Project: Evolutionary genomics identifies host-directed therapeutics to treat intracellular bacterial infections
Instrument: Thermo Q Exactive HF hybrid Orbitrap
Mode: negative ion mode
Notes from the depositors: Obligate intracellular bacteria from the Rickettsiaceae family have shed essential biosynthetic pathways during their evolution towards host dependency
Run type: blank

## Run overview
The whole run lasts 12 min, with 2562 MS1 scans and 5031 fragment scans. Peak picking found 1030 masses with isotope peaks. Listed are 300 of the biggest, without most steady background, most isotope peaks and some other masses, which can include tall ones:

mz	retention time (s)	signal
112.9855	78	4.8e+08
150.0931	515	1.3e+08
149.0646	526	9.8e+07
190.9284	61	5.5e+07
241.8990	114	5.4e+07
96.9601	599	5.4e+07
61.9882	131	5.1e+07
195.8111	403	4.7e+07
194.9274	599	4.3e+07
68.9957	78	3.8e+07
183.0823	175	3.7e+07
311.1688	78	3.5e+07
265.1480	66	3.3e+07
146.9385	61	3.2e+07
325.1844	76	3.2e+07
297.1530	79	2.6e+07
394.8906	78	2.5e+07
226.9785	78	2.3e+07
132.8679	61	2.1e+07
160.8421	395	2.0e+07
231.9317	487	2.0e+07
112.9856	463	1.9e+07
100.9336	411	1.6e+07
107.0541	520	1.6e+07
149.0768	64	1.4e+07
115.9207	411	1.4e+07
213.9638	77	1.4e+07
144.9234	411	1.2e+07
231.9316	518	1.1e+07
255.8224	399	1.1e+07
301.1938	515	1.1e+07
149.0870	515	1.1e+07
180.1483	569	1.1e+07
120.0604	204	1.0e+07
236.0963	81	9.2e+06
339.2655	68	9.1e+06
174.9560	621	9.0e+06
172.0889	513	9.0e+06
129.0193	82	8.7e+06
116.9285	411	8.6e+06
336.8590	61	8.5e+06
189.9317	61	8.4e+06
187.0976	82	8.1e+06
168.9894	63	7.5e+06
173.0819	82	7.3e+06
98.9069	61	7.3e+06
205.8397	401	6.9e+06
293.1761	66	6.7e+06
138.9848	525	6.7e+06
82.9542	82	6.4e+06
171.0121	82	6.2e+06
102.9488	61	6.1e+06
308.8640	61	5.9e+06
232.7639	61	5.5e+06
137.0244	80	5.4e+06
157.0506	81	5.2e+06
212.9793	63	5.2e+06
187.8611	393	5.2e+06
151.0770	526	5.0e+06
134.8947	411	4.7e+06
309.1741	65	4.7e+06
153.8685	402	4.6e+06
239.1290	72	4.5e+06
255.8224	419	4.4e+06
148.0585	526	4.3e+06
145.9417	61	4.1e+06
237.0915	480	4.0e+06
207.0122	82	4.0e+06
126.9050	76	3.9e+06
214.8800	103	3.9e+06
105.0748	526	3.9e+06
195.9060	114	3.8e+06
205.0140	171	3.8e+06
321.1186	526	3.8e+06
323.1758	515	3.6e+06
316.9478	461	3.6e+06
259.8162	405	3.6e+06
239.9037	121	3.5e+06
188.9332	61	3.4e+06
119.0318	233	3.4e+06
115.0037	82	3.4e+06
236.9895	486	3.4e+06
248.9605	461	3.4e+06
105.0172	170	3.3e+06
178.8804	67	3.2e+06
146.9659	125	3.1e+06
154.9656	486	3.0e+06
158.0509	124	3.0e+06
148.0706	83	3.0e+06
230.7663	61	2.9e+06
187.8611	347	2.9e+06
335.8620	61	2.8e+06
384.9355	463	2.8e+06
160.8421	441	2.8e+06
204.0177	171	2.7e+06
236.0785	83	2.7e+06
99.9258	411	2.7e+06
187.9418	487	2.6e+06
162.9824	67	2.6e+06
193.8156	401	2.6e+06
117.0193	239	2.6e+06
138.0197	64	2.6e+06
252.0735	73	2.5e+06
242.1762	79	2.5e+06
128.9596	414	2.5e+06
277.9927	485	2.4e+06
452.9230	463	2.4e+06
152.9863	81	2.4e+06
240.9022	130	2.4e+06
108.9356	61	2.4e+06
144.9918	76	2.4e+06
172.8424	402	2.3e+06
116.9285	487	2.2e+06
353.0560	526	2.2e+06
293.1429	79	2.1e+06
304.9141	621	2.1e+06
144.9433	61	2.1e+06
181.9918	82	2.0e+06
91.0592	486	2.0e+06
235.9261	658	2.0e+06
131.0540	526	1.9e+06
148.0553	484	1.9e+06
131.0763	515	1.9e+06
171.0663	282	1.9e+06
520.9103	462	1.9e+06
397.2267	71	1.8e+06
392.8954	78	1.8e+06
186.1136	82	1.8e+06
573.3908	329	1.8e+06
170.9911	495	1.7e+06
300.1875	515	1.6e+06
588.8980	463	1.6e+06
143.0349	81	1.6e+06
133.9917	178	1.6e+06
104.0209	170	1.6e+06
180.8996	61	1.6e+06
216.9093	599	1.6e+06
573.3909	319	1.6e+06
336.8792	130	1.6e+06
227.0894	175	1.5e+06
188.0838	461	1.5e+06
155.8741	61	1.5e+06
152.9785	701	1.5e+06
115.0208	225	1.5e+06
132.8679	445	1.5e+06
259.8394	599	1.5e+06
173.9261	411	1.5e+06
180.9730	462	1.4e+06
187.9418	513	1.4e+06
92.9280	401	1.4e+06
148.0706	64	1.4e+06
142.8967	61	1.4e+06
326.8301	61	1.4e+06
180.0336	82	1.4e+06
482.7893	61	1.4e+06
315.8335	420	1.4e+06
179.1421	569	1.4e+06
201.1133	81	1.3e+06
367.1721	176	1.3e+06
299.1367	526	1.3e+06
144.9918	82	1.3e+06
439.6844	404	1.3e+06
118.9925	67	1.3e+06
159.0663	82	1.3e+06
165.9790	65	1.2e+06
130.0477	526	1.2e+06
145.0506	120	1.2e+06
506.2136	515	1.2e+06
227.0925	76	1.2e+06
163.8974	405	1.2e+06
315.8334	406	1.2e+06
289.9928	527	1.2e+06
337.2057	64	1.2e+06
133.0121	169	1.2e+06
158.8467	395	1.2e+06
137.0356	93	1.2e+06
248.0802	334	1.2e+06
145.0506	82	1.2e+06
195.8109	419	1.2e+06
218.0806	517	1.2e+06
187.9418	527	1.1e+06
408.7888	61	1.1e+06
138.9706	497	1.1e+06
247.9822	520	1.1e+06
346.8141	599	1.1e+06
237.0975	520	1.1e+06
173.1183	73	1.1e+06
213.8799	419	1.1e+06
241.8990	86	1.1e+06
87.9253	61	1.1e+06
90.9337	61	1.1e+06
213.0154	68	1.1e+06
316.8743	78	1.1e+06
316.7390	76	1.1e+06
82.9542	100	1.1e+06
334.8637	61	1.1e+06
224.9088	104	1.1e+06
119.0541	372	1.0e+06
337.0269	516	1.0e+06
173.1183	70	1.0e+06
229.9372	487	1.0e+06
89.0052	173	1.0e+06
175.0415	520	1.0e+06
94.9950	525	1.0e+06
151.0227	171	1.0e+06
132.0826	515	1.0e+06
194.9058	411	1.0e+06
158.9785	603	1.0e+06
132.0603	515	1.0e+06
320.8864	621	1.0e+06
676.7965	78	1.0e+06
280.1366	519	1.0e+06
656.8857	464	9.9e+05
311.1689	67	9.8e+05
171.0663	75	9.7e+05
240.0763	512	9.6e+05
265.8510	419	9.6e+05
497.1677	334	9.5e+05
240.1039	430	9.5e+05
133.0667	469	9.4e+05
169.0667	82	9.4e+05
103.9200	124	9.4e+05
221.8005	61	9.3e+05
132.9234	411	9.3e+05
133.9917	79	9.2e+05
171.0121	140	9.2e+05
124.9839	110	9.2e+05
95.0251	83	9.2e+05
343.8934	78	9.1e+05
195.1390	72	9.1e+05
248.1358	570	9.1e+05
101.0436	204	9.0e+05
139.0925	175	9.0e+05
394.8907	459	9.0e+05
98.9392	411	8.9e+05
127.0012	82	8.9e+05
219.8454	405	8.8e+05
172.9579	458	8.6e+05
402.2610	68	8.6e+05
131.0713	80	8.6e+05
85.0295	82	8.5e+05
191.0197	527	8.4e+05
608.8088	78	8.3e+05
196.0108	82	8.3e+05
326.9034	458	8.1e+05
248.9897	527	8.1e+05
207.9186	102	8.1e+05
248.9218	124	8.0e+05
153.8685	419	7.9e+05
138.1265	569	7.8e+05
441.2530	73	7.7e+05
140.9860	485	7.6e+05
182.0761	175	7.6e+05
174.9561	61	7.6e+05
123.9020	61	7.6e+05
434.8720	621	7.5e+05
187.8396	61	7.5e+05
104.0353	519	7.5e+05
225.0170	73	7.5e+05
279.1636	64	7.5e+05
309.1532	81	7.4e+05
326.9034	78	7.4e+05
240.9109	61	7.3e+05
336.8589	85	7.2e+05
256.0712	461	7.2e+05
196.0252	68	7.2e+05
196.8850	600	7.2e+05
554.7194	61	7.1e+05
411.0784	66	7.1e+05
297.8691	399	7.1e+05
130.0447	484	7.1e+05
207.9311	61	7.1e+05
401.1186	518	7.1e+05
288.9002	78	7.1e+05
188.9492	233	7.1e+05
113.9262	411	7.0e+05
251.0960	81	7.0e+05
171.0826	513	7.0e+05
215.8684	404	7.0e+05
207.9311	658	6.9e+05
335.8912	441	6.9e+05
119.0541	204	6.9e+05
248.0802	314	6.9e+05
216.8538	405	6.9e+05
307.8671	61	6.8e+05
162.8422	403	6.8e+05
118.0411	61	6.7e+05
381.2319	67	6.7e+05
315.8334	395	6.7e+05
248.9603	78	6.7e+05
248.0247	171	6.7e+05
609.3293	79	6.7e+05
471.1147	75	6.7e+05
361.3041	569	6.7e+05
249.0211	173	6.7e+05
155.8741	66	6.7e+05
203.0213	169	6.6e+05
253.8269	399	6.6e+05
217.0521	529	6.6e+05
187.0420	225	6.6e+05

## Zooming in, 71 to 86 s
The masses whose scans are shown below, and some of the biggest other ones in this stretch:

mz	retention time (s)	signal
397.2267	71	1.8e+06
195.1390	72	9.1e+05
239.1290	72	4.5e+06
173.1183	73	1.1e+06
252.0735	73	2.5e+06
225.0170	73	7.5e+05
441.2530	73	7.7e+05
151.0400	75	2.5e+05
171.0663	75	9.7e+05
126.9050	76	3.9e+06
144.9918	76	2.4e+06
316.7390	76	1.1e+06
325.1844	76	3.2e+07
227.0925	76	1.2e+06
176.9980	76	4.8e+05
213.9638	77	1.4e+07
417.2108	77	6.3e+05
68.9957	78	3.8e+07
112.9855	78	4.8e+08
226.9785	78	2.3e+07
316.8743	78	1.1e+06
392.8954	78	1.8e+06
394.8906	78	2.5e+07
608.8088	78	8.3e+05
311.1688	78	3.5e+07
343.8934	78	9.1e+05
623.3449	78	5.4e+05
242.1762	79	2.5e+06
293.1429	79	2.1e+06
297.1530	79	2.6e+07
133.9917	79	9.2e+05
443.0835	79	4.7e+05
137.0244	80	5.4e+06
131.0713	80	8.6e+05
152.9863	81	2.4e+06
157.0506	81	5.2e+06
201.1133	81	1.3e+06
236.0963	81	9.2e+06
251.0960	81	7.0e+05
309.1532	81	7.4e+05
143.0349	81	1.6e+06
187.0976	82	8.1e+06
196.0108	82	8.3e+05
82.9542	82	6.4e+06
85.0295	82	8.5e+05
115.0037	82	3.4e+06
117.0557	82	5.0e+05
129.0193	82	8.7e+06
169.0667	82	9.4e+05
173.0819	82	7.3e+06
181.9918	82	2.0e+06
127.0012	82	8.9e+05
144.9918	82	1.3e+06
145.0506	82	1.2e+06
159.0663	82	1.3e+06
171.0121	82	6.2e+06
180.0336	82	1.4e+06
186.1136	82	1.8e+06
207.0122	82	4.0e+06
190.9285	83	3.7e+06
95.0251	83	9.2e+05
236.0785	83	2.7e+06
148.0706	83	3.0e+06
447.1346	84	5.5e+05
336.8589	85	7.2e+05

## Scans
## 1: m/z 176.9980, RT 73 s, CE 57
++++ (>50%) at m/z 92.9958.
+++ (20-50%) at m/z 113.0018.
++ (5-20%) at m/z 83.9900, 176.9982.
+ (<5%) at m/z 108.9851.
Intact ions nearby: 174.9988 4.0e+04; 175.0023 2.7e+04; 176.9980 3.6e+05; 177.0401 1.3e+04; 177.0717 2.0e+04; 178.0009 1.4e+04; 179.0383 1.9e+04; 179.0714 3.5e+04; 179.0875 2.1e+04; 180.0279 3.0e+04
Ion formula probably C4H2F5O2-.
Assigned peaks: 92.9958 C3F3- (CH2F2O2 lost) | 113.0018 C3HF4- (CHFO2 lost) | 176.9982 C4H2F5O2- precursor

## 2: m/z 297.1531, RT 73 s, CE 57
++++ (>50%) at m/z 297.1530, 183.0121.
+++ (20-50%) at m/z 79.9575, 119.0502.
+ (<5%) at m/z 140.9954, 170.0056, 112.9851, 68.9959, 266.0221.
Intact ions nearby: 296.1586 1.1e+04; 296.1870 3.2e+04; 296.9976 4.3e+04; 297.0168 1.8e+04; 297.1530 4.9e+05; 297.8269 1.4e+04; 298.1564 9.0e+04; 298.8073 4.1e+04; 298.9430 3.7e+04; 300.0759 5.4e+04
Tentatively 4-decan-3-ylbenzenesulfonic acid, CCCCCCCC(CC)c1ccc(S(=O)(=O)O)cc1 or a related isomer (C16H26O3S, [M-H]-). Likely class: Benzene and substituted derivatives.
Assigned peaks: 119.0502 C8H7O- | 183.0121 C8H7O3S- | 297.1530 C16H25O3S- precursor
Candidates for C16H26O3S [M-H]-, with the chance of each: 4-decan-3-ylbenzenesulfonic acid, CCCCCCCC(CC)c1ccc(S(=O)(=O)O)cc1 0.26 | 4-decan-5-ylbenzenesulfonic acid, CCCCCC(CCCC)c1ccc(S(=O)(=O)O)cc1 0.13 | C10-LAS, CCCCCCC(CCC)c1ccc(S(=O)(=O)O)cc1 0.10 | 4-decan-2-ylbenzenesulfonic acid, CCCCCCCCC(C)c1ccc(S(=O)(=O)O)cc1 0.09 | something else 0.42

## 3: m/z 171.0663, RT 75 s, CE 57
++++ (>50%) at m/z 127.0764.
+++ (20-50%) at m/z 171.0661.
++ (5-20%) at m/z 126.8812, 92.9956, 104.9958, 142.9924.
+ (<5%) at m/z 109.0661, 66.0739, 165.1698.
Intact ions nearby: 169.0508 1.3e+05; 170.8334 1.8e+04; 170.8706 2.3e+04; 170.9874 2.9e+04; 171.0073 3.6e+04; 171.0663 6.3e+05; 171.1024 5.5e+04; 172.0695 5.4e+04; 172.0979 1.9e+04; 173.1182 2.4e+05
Composition C8H11O4-; not identified further.
Assigned peaks: 109.0661 C7H9O- (CH2O3 lost) | 127.0764 C7H11O2- (CO2 lost) | 171.0661 C8H11O4- precursor

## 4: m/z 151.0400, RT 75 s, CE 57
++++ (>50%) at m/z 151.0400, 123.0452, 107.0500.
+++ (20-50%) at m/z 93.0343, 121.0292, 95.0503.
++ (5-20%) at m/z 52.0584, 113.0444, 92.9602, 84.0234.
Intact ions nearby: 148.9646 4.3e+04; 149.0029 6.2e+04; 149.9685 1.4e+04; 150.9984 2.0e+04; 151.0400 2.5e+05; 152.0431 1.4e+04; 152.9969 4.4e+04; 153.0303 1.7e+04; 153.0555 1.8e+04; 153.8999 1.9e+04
Likely formula C8H8O3 ([M-H]-, ion C8H7O3-).
Assigned peaks: 93.0343 C6H5O- (C2H2O2 lost) | 95.0503 C6H7O- (C2O2 lost) | 107.0500 C7H7O- (CO2 lost) | 121.0292 C7H5O2- (CH2O lost) | 123.0452 C7H7O2- (CO lost) | 151.0400 C8H7O3- precursor
Candidates for C8H8O3 [M-H]-, with the chance of each: O=C(c1ccccc1)C(O)O 0.13 | 2,3-dihydro-1-benzofuran-2,3-diol, OC1Oc2ccccc2C1O 0.06 | 3H-2-benzofuran-1,1-diol, OC1(O)OCc2ccccc21 0.05 | something else 0.76

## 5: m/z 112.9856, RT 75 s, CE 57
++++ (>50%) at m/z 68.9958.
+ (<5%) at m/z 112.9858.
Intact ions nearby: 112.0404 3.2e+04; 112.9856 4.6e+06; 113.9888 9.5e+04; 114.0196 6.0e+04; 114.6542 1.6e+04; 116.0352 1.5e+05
[M-H]- of C2HF3O2, probably Trifluoroacetic acid, O=C(O)C(F)(F)F. Likely class: Carboxylic acids and derivatives. A better scan would help confirm this.
Assigned peaks: 68.9958 CF3- (CO2 lost) | 112.9858 C2F3O2- precursor
Candidates for C2HF3O2 [M-H]-, with the chance of each: Trifluoroacetic acid, O=C(O)C(F)(F)F 0.76 | something else 0.24

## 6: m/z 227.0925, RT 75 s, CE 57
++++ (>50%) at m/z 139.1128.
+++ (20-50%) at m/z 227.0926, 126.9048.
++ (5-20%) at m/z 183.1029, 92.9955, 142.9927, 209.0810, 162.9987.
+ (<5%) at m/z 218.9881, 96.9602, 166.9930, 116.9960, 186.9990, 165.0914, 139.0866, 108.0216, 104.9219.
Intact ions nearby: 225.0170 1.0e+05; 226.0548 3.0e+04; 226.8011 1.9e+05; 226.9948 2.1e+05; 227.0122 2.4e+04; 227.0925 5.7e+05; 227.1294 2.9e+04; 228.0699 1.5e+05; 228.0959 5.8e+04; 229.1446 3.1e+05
Likely formula C11H16O5 ([M-H]-, ion C11H15O5-).
Assigned peaks: 139.1128 C9H15O- (C2O4 lost) | 183.1029 C10H15O3- (CO2 lost) | 209.0810 C11H13O4- (H2O lost) | 227.0926 C11H15O5- precursor

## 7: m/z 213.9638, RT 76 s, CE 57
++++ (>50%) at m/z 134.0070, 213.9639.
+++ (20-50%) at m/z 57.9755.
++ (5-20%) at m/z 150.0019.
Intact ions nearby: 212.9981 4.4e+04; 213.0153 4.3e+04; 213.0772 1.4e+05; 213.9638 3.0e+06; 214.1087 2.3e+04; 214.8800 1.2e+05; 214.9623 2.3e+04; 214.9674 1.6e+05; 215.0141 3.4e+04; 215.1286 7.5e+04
Likely formula C7H5NO3S2 ([M-H]-, ion C7H4NO3S2-). Likely class: Benzothiazoles.
Assigned peaks: 57.9755 CNS- | 134.0070 C7H4NS- (SO3 lost) | 150.0019 C7H4NOS- (O2S lost) | 213.9639 C7H4NO3S2- precursor
Candidates for C7H5NO3S2 [M-H]-, with the chance of each: 2-Benzothiazolesulfonic acid, O=S(=O)(O)c1nc2ccccc2s1 0.50 | something else 0.50

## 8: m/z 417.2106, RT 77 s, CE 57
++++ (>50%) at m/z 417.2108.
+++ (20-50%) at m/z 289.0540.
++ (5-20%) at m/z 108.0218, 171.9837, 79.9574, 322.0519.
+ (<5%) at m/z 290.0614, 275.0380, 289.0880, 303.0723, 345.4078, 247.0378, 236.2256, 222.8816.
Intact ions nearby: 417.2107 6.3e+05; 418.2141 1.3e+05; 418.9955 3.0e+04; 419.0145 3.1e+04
Likely formula C24H34O4S ([M-H]-, ion C24H33O4S-). Likely class: Benzene and substituted derivatives.
Assigned peaks: 108.0218 C6H4O2-• | 171.9837 C6H4O4S-• | 275.0380 C14H11O4S- | 289.0540 C15H13O4S- | 417.2108 C24H33O4S- precursor

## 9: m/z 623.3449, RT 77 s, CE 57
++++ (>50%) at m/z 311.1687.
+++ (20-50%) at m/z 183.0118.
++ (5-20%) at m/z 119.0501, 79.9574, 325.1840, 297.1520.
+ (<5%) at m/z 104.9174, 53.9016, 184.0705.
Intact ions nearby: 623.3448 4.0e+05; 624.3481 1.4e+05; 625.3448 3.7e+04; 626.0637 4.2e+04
Ion formula probably C34H55O6S2-. Likely class: Benzene and substituted derivatives. Another ion of the same compound would help confirm this.
Assigned peaks: 119.0501 C8H7O- | 183.0118 C8H7O3S- | 297.1520 C16H25O3S- | 311.1687 C17H27O3S- | 325.1840 C18H29O3S-

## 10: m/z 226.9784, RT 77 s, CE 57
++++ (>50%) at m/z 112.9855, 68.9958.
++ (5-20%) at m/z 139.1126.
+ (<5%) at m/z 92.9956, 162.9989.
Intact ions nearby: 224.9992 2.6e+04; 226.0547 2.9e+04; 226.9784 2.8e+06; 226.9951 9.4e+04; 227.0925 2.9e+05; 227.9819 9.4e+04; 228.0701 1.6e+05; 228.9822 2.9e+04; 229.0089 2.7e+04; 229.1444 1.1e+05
Elutes with scan 5, and together they fit one molecule, C2HF3O2, as [M-H]- there and [2M-H]- here. The ion is then C4HF6O4-.
Assigned peaks: 68.9958 CF3- | 112.9855 C2F3O2-

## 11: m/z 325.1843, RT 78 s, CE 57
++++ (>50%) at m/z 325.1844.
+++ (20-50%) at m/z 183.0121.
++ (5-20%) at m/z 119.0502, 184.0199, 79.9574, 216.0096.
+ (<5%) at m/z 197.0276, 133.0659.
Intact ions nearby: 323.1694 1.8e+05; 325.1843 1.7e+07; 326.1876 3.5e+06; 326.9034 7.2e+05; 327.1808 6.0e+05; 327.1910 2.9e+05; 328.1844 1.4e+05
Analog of C11-LAS (CCCCCCC(CCCC)c1ccc(S(=O)(=O)O)cc1); mass difference +14.0157, +CH2. That gives C18H30O3S ([M-H]-). Probably one more CH2 (methylated form or homolog); the site is not known.
Assigned peaks: 119.0502 C8H7O- | 133.0659 C9H9O- | 183.0121 C8H7O3S- | 184.0199 C8H8O3S-• | 197.0276 C9H9O3S- | 325.1844 C18H29O3S- precursor

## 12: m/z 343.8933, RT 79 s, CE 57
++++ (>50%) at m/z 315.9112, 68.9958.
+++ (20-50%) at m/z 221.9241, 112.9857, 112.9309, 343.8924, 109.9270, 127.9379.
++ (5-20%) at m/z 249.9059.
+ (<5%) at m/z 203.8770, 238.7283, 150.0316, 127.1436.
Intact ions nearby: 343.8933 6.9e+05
Likely inorganic or metal-containing ion.

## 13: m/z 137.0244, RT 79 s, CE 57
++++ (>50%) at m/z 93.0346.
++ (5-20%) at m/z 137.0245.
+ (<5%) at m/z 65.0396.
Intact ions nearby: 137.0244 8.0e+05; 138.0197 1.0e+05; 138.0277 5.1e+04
Composition C7H5O3-; not identified further.
Assigned peaks: 65.0396 C5H5- (C2O3 lost) | 93.0346 C6H5O- (CO2 lost) | 137.0245 C7H5O3- precursor

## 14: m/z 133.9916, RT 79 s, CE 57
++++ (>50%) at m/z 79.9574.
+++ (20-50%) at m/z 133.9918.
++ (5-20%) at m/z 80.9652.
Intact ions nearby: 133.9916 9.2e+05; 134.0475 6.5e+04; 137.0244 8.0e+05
Likely formula C3H5NO3S ([M-H]-, ion C3H4NO3S-).
Assigned peaks: 80.9652 HO3S- (C3H3N lost) | 133.9918 C3H4NO3S- precursor

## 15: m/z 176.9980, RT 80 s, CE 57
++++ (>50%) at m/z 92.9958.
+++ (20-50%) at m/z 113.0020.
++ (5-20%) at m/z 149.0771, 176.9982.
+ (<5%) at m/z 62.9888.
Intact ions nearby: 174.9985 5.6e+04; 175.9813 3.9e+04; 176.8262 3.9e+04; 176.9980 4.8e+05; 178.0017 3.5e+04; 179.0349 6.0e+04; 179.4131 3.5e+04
Composition C4H2F5O2-; not identified further.
Assigned peaks: 92.9958 C3F3- (CH2F2O2 lost) | 113.0020 C3HF4- (CHFO2 lost) | 176.9982 C4H2F5O2- precursor

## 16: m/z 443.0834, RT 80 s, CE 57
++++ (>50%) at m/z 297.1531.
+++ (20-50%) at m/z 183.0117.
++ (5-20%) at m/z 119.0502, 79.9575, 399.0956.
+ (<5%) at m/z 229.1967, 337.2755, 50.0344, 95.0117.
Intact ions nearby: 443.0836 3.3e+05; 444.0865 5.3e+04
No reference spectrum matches. Formula: undetermined.

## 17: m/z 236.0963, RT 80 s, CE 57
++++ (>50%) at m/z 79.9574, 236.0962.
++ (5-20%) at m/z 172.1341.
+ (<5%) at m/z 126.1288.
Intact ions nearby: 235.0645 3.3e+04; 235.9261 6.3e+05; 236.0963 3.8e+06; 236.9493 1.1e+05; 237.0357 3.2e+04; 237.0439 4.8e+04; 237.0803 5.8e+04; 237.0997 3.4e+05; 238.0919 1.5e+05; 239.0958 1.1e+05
Likely formula C9H19NO4S ([M-H]-, ion C9H18NO4S-).
Assigned peaks: 126.1288 C8H16N- | 172.1341 C9H18NO2- (O2S lost) | 236.0962 C9H18NO4S- precursor
Candidates for C9H19NO4S [M-H]-, with the chance of each: (dibutylamino)-oxomethanesulfonic acid, CCCCN(CCCC)C(=O)S(=O)(=O)O 0.11 | something else 0.89

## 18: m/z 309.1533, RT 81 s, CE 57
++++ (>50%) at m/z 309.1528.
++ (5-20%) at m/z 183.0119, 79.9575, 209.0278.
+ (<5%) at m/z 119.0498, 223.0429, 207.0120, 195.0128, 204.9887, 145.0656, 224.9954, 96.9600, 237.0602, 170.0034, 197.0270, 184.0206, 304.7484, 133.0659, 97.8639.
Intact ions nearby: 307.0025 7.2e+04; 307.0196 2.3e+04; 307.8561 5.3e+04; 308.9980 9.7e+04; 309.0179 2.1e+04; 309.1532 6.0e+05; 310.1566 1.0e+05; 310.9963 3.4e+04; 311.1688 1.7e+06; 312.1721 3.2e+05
Likely formula C17H26O3S ([M-H]-, ion C17H25O3S-).
Assigned peaks: 119.0498 C8H7O- | 133.0659 C9H9O- | 145.0656 C10H9O- | 170.0034 C7H6O3S-• | 183.0119 C8H7O3S- | 184.0206 C8H8O3S-• | 195.0128 C9H7O3S- | 197.0270 C9H9O3S- | 209.0278 C10H9O3S- | 223.0429 C11H11O3S- (C6H14 lost) | 309.1528 C17H25O3S- precursor
Candidates for C17H26O3S [M-H]-, with the chance of each: CCCCCCC1CCC(C)c2ccc(S(=O)(=O)O)cc21 0.16 | CCCCCCC1CCC(C)c2cc(S(=O)(=O)O)ccc21 (in silico) 0.03 | something else 0.81

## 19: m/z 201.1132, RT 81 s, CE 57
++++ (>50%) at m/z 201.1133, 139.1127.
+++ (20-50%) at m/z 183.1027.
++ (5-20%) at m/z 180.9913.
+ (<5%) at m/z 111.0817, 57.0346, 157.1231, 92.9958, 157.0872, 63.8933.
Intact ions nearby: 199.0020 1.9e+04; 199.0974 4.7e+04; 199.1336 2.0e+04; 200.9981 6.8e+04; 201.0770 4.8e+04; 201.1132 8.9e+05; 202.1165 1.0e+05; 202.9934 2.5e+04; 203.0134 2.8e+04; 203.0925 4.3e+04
[M-H]- of Sebacic acid (C10H18O4); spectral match. O=C(O)CCCCCCCCC(=O)O Lipid shorthand: FA 10:1;O2. Belongs to Fatty Acyls.
Assigned peaks: 57.0346 C3H5O- | 111.0817 C7H11O- (C3H6O3 lost) | 139.1127 C9H15O- (CH2O3 lost) | 157.1231 C9H17O2- (CO2 lost) | 183.1027 C10H15O3- (H2O lost) | 201.1133 C10H17O4- precursor

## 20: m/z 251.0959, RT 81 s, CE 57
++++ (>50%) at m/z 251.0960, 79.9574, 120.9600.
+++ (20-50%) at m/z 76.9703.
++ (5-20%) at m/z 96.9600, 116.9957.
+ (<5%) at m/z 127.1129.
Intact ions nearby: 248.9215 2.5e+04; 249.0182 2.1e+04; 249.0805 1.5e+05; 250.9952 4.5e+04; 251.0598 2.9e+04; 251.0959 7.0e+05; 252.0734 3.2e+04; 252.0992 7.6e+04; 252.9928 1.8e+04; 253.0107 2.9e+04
Likely formula C10H20O5S ([M-H]-, ion C10H19O5S-). Likely class: Organic sulfonic acids and derivatives.
Assigned peaks: 76.9703 CHO2S- | 96.9600 HO4S- | 120.9600 C2HO4S- | 251.0960 C10H19O5S- precursor
Candidates for C10H20O5S [M-H]-, with the chance of each: 2-octoxy-2-oxoethanesulfonic acid, CCCCCCCCOC(=O)CS(=O)(=O)O 0.47 | 2-(6-methylheptoxy)-2-oxoethanesulfonic acid, CC(C)CCCCCOC(=O)CS(=O)(=O)O 0.06 | CCCCC(CC)COC(=O)CS(=O)(=O)O (in silico) 0.05 | something else 0.42

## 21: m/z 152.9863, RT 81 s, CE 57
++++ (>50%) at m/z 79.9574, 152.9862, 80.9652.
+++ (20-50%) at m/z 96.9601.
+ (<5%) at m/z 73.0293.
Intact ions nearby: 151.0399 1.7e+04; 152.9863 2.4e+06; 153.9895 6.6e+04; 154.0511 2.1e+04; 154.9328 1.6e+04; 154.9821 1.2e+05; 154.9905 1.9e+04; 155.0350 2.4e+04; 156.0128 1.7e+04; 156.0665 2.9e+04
Likely formula C3H6O5S ([M-H]-, ion C3H5O5S-).
Assigned peaks: 80.9652 HO3S- (C3H4O2 lost) | 96.9601 HO4S- (C3H4O lost) | 152.9862 C3H5O5S- precursor
Candidates for C3H6O5S [M-H]-, with the chance of each: 2-oxopropyl hydrogen sulfate, CC(=O)COS(=O)(=O)O 0.15 | 2-hydroxy-1-oxopropane-1-sulfonic acid, CC(O)C(=O)S(=O)(=O)O 0.14 | ethoxy(oxo)methanesulfonic acid, CCOC(=O)S(=O)(=O)O 0.05 | oxiran-2-ylmethyl hydrogen sulfate, O=S(=O)(O)OCC1CO1 0.04 | something else 0.62

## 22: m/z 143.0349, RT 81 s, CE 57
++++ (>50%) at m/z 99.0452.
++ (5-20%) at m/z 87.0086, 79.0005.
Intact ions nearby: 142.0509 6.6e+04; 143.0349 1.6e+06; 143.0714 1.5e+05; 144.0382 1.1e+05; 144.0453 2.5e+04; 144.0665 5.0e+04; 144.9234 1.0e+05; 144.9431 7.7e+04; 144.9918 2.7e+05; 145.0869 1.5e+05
Likely formula C6H8O4 ([M-H]-, ion C6H7O4-).
Assigned peaks: 87.0086 C3H3O3- (C3H4O lost) | 99.0452 C5H7O2- (CO2 lost)

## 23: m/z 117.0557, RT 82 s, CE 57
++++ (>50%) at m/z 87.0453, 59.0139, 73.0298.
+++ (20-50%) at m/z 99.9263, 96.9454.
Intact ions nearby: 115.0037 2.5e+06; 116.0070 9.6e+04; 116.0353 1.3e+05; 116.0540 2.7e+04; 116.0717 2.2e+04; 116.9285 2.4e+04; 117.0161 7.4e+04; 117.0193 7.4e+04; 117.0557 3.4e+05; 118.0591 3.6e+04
Likely formula C5H10O3 ([M-H]-, ion C5H9O3-).
Assigned peaks: 59.0139 C2H3O2- (C3H6O lost) | 73.0298 C3H5O2- (C2H4O lost) | 87.0453 C4H7O2- (CH2O lost)
Candidates for C5H10O3 [M-H]-, with the chance of each: 3-methylidenebutane-1,2,4-triol, C=C(CO)C(O)CO 0.14 | 3,3-dihydroxypentan-2-one, CCC(O)(O)C(C)=O 0.06 | COC(=O)CC(C)O 0.03 | something else 0.77

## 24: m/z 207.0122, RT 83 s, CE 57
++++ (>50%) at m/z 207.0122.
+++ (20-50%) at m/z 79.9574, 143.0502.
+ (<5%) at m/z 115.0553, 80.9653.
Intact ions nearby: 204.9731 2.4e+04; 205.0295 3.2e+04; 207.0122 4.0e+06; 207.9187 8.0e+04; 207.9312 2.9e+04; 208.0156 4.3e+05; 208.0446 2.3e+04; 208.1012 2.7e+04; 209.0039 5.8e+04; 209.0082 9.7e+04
Composition C10H7O3S-; not identified further.
Assigned peaks: 115.0553 C9H7- (CO3S lost) | 143.0502 C10H7O- (O2S lost) | 207.0122 C10H7O3S- precursor

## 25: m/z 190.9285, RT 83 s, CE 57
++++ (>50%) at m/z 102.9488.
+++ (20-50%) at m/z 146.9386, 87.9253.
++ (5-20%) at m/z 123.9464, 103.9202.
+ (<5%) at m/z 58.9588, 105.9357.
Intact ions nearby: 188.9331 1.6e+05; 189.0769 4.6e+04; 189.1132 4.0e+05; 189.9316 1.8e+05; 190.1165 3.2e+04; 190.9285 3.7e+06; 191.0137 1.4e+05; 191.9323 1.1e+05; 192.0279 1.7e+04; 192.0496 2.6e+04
Likely inorganic or metal-containing ion.

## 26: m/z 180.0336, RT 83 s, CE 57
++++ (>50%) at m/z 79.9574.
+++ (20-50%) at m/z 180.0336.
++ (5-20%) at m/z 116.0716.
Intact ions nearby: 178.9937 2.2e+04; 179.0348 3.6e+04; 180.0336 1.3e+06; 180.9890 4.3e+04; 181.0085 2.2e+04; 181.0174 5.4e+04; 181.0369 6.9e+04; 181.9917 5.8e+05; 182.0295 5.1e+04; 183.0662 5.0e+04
Likely formula C5H11NO4S ([M-H]-, ion C5H10NO4S-).
Assigned peaks: 116.0716 C5H10NO2- (O2S lost) | 180.0336 C5H10NO4S- precursor
Candidates for C5H11NO4S [M-H]-, with the chance of each: CC(C)C(N)C(=O)S(=O)(=O)O (in silico) 0.19 | diethylamino(oxo)methanesulfonic acid, CCN(CC)C(=O)S(=O)(=O)O 0.05 | Acamprosate, CC(=O)NCCCS(=O)(=O)O 0.04 | something else 0.72

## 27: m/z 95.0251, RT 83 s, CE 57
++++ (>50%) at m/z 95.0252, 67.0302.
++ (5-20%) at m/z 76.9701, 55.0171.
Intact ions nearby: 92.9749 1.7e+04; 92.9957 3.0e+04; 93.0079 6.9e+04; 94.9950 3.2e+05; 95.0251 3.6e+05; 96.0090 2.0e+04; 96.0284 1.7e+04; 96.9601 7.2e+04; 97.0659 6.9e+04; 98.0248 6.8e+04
Likely formula C4H4N2O ([M-H]-, ion C4H3N2O-).
Assigned peaks: 67.0302 C3H3N2- (CO lost) | 95.0252 C4H3N2O- precursor

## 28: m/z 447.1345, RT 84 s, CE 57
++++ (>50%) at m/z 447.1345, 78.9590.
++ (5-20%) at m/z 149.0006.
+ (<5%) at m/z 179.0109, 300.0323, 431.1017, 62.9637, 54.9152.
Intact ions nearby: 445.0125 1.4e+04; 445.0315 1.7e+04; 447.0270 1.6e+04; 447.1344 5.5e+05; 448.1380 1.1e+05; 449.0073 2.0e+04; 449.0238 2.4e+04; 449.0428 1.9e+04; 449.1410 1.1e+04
Ion formula probably C19H29O8P2-.
Assigned peaks: 78.9590 O3P- | 149.0006 C4H6O4P- | 447.1345 C19H29O8P2- precursor
Candidates for C19H30O8P2 [M-H]-, with the chance of each: CC(C)(C)c1ccc(OP2(=O)OCC3(COP(=O)(O)OC3)CO2)c(C(C)(C)C)c1 0.47 | something else 0.53

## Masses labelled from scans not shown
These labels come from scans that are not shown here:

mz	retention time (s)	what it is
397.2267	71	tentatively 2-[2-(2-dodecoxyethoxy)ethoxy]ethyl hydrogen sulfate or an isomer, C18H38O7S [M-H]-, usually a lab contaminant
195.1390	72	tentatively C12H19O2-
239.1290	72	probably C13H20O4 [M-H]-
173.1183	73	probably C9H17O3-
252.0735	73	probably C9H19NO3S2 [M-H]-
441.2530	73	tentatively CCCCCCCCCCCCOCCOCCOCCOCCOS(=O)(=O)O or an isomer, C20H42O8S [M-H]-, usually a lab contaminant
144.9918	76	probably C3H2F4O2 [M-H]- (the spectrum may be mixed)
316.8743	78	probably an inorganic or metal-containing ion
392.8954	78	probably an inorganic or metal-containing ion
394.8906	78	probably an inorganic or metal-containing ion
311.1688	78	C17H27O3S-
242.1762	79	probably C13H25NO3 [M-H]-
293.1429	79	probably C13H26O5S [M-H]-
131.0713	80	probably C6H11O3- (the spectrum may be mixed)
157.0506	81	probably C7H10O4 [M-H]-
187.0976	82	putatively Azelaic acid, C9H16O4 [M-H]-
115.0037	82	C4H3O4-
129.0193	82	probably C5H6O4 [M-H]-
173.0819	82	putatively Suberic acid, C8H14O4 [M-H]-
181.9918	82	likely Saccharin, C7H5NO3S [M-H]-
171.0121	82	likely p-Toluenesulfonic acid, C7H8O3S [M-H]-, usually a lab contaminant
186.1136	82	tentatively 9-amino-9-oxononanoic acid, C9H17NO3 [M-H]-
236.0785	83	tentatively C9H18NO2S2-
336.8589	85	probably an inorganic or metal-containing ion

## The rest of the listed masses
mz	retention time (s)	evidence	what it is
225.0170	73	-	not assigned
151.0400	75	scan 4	probably C8H8O3 [M-H]-
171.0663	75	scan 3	C8H11O4-
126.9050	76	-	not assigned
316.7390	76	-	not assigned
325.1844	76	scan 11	probably C18H30O3S [M-H]-
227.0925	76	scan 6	probably C11H16O5 [M-H]-
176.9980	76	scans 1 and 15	tentatively C4H2F5O2-
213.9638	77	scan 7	probably C7H5NO3S2 [M-H]-
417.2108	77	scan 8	probably C24H34O4S [M-H]-
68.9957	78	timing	probably an in-source fragment of the molecule that gives 112.9855 (likely Trifluoroacetic acid), usually a lab contaminant
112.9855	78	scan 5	likely Trifluoroacetic acid, C2HF3O2 [M-H]-, usually a lab contaminant
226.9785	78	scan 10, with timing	probably [2M-H]- of the molecule that gives 112.9855 (likely Trifluoroacetic acid), usually a lab contaminant
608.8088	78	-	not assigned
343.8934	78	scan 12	probably an inorganic or metal-containing ion
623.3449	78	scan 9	tentatively C34H55O6S2-
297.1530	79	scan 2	tentatively 4-decan-3-ylbenzenesulfonic acid or an isomer, C16H26O3S [M-H]-, usually a lab contaminant
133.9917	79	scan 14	probably C3H5NO3S [M-H]-
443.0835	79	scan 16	not assigned
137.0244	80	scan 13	C7H5O3-
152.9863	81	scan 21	probably C3H6O5S [M-H]-
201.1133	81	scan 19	putatively Sebacic acid, C10H18O4 [M-H]-
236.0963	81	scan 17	probably C9H19NO4S [M-H]-
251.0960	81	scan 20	probably C10H20O5S [M-H]-
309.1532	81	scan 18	probably C17H26O3S [M-H]-
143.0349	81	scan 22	probably C6H8O4 [M-H]-
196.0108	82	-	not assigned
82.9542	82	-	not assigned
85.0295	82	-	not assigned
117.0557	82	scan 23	probably C5H10O3 [M-H]-
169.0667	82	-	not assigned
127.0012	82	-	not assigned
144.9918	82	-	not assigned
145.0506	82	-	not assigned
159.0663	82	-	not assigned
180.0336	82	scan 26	probably C5H11NO4S [M-H]-
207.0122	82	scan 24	C10H7O3S-
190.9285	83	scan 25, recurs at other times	probably an inorganic or metal-containing ion (perhaps background, or a peak's tail)
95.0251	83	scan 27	probably C4H4N2O [M-H]-
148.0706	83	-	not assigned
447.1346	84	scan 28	tentatively C19H29O8P2-

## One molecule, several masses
- At 78 s, 3 masses probably come from one molecule, likely Trifluoroacetic acid (C2HF3O2), usually a lab contaminant: 112.9855 [M-H]-, 226.9785 [2M-H]- and 68.9957 fragment.